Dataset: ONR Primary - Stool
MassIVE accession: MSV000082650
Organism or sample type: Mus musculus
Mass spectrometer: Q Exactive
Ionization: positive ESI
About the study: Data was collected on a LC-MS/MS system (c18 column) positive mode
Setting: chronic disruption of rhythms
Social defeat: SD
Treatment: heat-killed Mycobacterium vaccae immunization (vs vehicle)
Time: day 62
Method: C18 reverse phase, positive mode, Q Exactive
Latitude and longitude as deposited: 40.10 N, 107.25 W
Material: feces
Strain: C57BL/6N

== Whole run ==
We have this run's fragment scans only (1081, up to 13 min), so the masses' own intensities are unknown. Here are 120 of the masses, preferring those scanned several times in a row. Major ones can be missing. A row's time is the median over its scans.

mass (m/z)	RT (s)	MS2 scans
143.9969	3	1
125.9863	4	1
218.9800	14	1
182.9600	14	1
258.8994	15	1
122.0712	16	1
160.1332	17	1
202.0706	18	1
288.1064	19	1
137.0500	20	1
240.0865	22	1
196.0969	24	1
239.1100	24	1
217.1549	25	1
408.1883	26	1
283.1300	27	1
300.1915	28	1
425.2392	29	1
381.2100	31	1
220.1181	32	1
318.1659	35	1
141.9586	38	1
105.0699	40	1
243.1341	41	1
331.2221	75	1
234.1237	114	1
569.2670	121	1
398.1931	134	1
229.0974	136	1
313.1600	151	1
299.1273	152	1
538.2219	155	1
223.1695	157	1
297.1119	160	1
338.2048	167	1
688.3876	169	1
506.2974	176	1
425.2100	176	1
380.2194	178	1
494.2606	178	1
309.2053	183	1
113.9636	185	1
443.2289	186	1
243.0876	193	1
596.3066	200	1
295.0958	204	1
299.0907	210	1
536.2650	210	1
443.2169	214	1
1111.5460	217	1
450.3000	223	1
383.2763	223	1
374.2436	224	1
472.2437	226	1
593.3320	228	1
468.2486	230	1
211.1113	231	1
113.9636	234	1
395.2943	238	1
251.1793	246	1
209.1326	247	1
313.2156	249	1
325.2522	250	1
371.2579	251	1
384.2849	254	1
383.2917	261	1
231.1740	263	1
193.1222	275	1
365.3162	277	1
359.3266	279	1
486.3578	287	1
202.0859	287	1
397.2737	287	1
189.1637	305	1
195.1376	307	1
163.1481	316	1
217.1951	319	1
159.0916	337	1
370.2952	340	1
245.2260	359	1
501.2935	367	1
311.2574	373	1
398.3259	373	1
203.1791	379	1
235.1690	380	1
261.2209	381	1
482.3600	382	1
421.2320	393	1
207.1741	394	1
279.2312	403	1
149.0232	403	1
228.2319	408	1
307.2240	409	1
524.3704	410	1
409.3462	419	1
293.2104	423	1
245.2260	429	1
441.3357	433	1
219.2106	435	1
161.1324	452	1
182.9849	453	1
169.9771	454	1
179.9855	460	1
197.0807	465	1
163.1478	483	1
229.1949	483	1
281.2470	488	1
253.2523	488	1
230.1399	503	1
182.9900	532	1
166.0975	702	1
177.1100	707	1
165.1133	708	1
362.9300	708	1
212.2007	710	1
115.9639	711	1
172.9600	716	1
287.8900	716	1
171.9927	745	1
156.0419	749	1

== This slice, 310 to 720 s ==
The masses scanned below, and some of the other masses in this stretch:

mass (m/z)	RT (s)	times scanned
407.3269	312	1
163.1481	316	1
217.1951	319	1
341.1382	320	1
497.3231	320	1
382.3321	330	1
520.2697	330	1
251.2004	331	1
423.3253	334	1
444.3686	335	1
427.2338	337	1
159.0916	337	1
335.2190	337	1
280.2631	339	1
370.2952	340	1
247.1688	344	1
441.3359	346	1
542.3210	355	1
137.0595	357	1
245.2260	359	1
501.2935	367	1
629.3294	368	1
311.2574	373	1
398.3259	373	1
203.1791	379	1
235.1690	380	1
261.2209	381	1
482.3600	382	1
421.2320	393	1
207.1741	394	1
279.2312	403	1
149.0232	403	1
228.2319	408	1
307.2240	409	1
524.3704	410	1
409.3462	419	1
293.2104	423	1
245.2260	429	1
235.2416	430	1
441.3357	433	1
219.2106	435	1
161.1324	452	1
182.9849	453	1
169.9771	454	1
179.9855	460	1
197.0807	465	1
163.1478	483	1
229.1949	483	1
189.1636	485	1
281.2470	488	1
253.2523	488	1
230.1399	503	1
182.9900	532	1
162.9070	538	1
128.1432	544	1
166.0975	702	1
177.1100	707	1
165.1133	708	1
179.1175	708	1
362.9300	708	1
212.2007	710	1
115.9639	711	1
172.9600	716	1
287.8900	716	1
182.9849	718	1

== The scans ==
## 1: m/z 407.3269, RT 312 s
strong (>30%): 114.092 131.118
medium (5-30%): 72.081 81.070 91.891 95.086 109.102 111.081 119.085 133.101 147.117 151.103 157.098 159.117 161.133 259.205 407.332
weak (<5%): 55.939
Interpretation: The ion is C24H43N2O3+.
Peaks: 407.332 = C24H43N2O3+ (precursor); 259.205 = C18H27O+; 161.133 = C12H17+; 159.117 = C12H15+; 157.098 = C7H13N2O2+; 147.117 = C11H15+; 133.101 = C10H13+; 131.118 = C6H15N2O+; 119.085 = C9H11+; 114.092 = C6H12NO+; 111.081 = C7H11O+; 109.102 = C8H13+; 95.086 = C7H11+; 81.070 = C6H9+; 72.081 = C4H10N+

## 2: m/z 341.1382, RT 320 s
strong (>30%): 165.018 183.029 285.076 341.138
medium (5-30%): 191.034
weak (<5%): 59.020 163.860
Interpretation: The ion is C20H21O5+. Class: Flavonoids.
Peaks: 341.138 = C20H21O5+ (precursor); 285.076 = C16H13O5+ (loss of C4H8); 191.034 = C10H7O4+; 183.029 = C8H7O5+; 165.018 = C8H5O4+

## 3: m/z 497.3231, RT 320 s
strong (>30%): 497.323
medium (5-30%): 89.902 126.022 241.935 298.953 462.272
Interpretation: The ion is C29H46NaO5+. Another ion of the same compound would help confirm this.

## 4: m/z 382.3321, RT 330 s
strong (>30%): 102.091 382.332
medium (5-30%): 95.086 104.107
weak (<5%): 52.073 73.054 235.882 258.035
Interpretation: The ion is C23H44NO3+.
Peaks: 382.332 = C23H44NO3+ (precursor); 104.107 = C5H14NO+; 102.091 = C5H12NO+; 95.086 = C7H11+

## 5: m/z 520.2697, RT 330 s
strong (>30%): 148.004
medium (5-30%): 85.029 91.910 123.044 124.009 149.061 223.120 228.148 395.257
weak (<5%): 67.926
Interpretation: Best ion formula, uncertain: C26H43NNaO6S+. Class: Steroids and steroid derivatives.
Peaks: 395.257 = C24H36NaO3+; 149.061 = C9H9O2+; 123.044 = C7H7O2+; 85.029 = C4H5O2+

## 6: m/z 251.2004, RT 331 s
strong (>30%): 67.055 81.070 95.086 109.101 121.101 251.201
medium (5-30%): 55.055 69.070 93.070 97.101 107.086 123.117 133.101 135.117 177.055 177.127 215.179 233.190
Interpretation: The ion is C16H27O2+. Class: Fatty Acyls.
Peaks: 251.201 = C16H27O2+ (precursor); 233.190 = C16H25O+ (loss of H2O); 215.179 = C16H23+ (loss of 2 H2O); 177.127 = C12H17O+ (loss of C4H10O); 135.117 = C10H15+; 133.101 = C10H13+; 123.117 = C9H15+; 121.101 = C9H13+; 109.101 = C8H13+; 107.086 = C8H11+; 97.101 = C7H13+; 95.086 = C7H11+; 93.070 = C7H9+; 81.070 = C6H9+; 69.070 = C5H9+; 67.055 = C5H7+; 55.055 = C4H7+

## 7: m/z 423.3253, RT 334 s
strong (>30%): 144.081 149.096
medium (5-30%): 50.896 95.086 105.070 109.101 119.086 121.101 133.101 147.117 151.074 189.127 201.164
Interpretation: Best ion formula, uncertain: C29H43O2+.
Peaks: 201.164 = C15H21+; 189.127 = C13H17O+; 151.074 = C9H11O2+; 149.096 = C10H13O+; 147.117 = C11H15+; 133.101 = C10H13+; 121.101 = C9H13+; 119.086 = C9H11+; 109.101 = C8H13+; 105.070 = C8H9+; 95.086 = C7H11+

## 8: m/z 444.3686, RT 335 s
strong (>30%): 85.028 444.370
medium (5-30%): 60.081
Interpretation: Probably CAR 18:0;O, C25H49NO5, as [M+H]+.
Peaks: 444.370 = C25H50NO5+ (precursor); 85.028 = C4H5O2+; 60.081 = C3H10N+

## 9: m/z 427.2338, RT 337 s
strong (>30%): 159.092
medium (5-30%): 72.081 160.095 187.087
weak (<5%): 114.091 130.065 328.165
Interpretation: Best ion formula, uncertain: C23H31N4O4+.
Peaks: 328.165 = C18H22N3O3+ (loss of C5H9NO); 187.087 = C11H11N2O+; 159.092 = C10H11N2+; 130.065 = C9H8N+; 114.091 = C6H12NO+; 72.081 = C4H10N+

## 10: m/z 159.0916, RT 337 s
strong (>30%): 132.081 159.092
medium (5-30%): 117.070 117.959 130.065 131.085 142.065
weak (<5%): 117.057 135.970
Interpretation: The ion is C10H11N2+.
Peaks: 159.092 = C10H11N2+ (precursor); 142.065 = C10H8N+ (loss of NH3); 132.081 = C9H10N+ (loss of HCN); 130.065 = C9H8N+ (loss of CH3N); 117.070 = C9H9+ (loss of CH2N2)

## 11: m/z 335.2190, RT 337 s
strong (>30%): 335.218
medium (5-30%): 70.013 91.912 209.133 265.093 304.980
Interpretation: Best ion formula, uncertain: C18H32NaO4+. This scan alone may not settle the call.

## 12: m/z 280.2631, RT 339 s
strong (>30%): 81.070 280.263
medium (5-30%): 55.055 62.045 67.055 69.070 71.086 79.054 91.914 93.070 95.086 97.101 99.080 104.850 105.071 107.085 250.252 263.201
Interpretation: The ion is C18H34NO+.
Peaks: 280.263 = C18H34NO+ (precursor); 250.252 = C17H32N+ (loss of CH2O); 107.085 = C8H11+; 105.071 = C8H9+; 99.080 = C6H11O+; 97.101 = C7H13+; 95.086 = C7H11+; 93.070 = C7H9+; 81.070 = C6H9+; 79.054 = C6H7+; 71.086 = C5H11+; 69.070 = C5H9+; 67.055 = C5H7+; 55.055 = C4H7+

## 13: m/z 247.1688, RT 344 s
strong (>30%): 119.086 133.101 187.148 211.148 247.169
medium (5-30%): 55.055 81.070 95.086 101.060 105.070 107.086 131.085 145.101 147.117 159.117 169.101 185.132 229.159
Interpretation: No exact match. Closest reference: 7-methylidene-10-oxo-4-propan-2-ylundec-5-enoic acid, C=C(C=CC(CCC(=O)O)C(C)C)CCC(C)=O ([M+H-H2O]+ 235.1693), shifted by +12.0000 (+C). Ion formula C16H23O2+. Treat the relationship as a lead only.
Peaks: 247.169 = C16H23O2+ (precursor); 229.159 = C16H21O+ (loss of H2O); 211.148 = C16H19+ (loss of 2 H2O); 187.148 = C14H19+ (loss of C2H4O2); 185.132 = C14H17+ (loss of C2H6O2); 169.101 = C13H13+; 159.117 = C12H15+ (loss of C4H8O2); 147.117 = C11H15+; 145.101 = C11H13+; 133.101 = C10H13+; 131.085 = C10H11+; 119.086 = C9H11+; 107.086 = C8H11+; 105.070 = C8H9+; 101.060 = C5H9O2+; 95.086 = C7H11+; 81.070 = C6H9+; 55.055 = C4H7+

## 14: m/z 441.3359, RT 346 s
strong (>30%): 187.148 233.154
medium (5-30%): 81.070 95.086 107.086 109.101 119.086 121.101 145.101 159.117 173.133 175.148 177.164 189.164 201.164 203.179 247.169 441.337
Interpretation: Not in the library, but it fragments like 3-Hydroxy-11-ursen-28,13-olide (CC1CCC23CCC4(C)C5(C)CCC6C(C)(C)C(O)CCC6(C)C5C=CC4(OC2=O)C3C1C) offset by -14.0157 = -CH2. Likely C29H44O3, observed as [M+H]+. The scaffold is a hypothesis.
Peaks: 441.337 = C29H45O3+ (precursor); 247.169 = C16H23O2+; 233.154 = C15H21O2+; 203.179 = C15H23+; 201.164 = C15H21+; 189.164 = C14H21+; 187.148 = C14H19+; 177.164 = C13H21+; 175.148 = C13H19+; 173.133 = C13H17+; 159.117 = C12H15+; 145.101 = C11H13+; 121.101 = C9H13+; 119.086 = C9H11+; 109.101 = C8H13+; 107.086 = C8H11+; 95.086 = C7H11+; 81.070 = C6H9+

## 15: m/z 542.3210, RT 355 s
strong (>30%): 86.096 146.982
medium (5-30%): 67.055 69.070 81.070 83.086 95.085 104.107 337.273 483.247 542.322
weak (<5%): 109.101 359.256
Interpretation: Likely formula C26H50NO7P ([M+Na]+, ion C26H50NNaO7P+). Class: Glycerophospholipids.
Peaks: 542.322 = C26H50NNaO7P+ (precursor); 483.247 = C23H41NaO7P+ (loss of C3H9N); 359.256 = C21H36NaO3+; 337.273 = C21H37O3+; 146.982 = C2H5NaO4P+; 109.101 = C8H13+; 104.107 = C5H14NO+; 95.085 = C7H11+; 86.096 = C5H12N+; 83.086 = C6H11+; 81.070 = C6H9+; 69.070 = C5H9+; 67.055 = C5H7+

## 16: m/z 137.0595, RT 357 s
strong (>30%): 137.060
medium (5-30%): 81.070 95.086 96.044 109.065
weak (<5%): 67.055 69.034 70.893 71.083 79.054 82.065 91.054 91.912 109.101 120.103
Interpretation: The ion is C8H9O2+. This scan alone may not settle the call.
Peaks: 137.060 = C8H9O2+ (precursor); 109.065 = C7H9O+ (loss of CO); 91.054 = C7H7+ (loss of CH2O2); 81.070 = C6H9+ (loss of C2O2); 79.054 = C6H7+ (loss of C2H2O2); 69.034 = C4H5O+ (loss of C4H4O); 67.055 = C5H7+ (loss of C3H2O2)

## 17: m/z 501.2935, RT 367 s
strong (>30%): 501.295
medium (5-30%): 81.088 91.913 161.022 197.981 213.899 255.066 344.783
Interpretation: Best ion formula, uncertain: C24H47NaO7P+. Another ion of the same compound would help confirm this.

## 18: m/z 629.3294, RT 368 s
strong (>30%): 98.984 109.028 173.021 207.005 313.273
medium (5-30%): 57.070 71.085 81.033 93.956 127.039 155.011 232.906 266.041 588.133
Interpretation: Candidate ion formulas, none certain: C28H54O13P+ 0.60; C33H50NaO10+ 0.35. The first would be C28H53O13P as [M+H]+. If C28H54O13P+: fragment formulas: 313.273 C19H37O3+, 207.005 C6H8O6P+, 173.021 C3H10O6P+, 155.011 C3H8O5P+, 127.039 C6H7O3+, 109.028 C6H5O2+, 98.984 H4O4P+, 81.033 C5H5O+, 71.085 C5H11+, 57.070 C4H9+. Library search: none.

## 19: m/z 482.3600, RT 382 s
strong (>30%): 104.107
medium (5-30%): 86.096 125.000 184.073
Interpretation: Probably LPC O-16:0, C24H52NO6P, as [M+H]+.
Peaks: 184.073 = C5H15NO4P+; 125.000 = C2H6O4P+; 104.107 = C5H14NO+; 86.096 = C5H12N+

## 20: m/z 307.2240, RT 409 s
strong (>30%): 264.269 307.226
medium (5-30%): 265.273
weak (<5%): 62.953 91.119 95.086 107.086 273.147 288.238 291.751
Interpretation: Low-mass fragments fit 107.086 C8H11+, 95.086 C7H11+. No formula scored well. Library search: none.

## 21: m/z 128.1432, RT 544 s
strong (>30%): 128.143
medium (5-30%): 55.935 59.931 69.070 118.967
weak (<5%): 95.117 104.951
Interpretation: The ion is C8H18N+.

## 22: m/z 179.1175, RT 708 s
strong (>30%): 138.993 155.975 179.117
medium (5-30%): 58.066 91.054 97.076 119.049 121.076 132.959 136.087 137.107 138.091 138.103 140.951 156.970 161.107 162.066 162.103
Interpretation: Best ion formula, uncertain: C10H15N2O+. The call may need more than this one scan.

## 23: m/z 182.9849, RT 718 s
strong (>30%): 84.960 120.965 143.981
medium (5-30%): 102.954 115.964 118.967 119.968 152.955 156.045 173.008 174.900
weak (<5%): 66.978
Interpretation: Reads as inorganic or metal-containing ion.

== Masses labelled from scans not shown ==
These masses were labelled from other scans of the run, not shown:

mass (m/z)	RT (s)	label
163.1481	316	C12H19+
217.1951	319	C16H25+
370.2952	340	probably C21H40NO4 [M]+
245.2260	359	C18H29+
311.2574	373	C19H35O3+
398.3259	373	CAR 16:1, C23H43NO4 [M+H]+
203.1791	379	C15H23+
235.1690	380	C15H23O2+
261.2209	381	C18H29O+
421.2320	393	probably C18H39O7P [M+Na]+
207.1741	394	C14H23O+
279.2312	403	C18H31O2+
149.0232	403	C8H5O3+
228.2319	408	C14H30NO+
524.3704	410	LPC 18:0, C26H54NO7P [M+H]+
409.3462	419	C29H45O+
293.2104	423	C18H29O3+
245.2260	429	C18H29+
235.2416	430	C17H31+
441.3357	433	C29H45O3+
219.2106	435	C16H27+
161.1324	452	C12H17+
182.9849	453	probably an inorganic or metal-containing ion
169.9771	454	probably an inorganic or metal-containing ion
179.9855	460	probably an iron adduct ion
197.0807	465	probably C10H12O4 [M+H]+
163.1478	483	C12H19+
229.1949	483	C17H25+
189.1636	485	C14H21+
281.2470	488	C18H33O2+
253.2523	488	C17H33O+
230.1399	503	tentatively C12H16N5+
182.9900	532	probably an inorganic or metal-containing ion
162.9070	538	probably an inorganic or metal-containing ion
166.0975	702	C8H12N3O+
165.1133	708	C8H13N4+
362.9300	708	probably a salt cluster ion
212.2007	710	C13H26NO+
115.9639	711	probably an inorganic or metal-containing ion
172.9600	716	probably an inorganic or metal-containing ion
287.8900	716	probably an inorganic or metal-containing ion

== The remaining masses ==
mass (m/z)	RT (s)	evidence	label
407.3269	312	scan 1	C24H43N2O3+
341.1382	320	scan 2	C20H21O5+
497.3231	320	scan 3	probably C29H46NaO5+
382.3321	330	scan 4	C23H44NO3+
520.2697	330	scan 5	tentatively C26H43NNaO6S+
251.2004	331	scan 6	C16H27O2+
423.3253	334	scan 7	tentatively C29H43O2+
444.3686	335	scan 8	likely CAR 18:0;O, C25H49NO5 [M+H]+
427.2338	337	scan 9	tentatively C23H31N4O4+
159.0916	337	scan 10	C10H11N2+
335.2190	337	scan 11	tentatively C18H32NaO4+
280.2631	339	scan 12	C18H34NO+
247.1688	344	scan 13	C16H23O2+
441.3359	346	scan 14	probably C29H44O3 [M+H]+
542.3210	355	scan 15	probably C26H50NO7P [M+Na]+
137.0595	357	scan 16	probably C8H9O2+
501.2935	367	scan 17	tentatively C24H47NaO7P+
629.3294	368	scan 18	unassigned
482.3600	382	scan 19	likely LPC O-16:0, C24H52NO6P [M+H]+
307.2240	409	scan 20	unassigned
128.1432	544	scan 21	probably C8H18N+
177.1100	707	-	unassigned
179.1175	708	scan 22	tentatively C10H15N2O+
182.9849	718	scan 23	probably an inorganic or metal-containing ion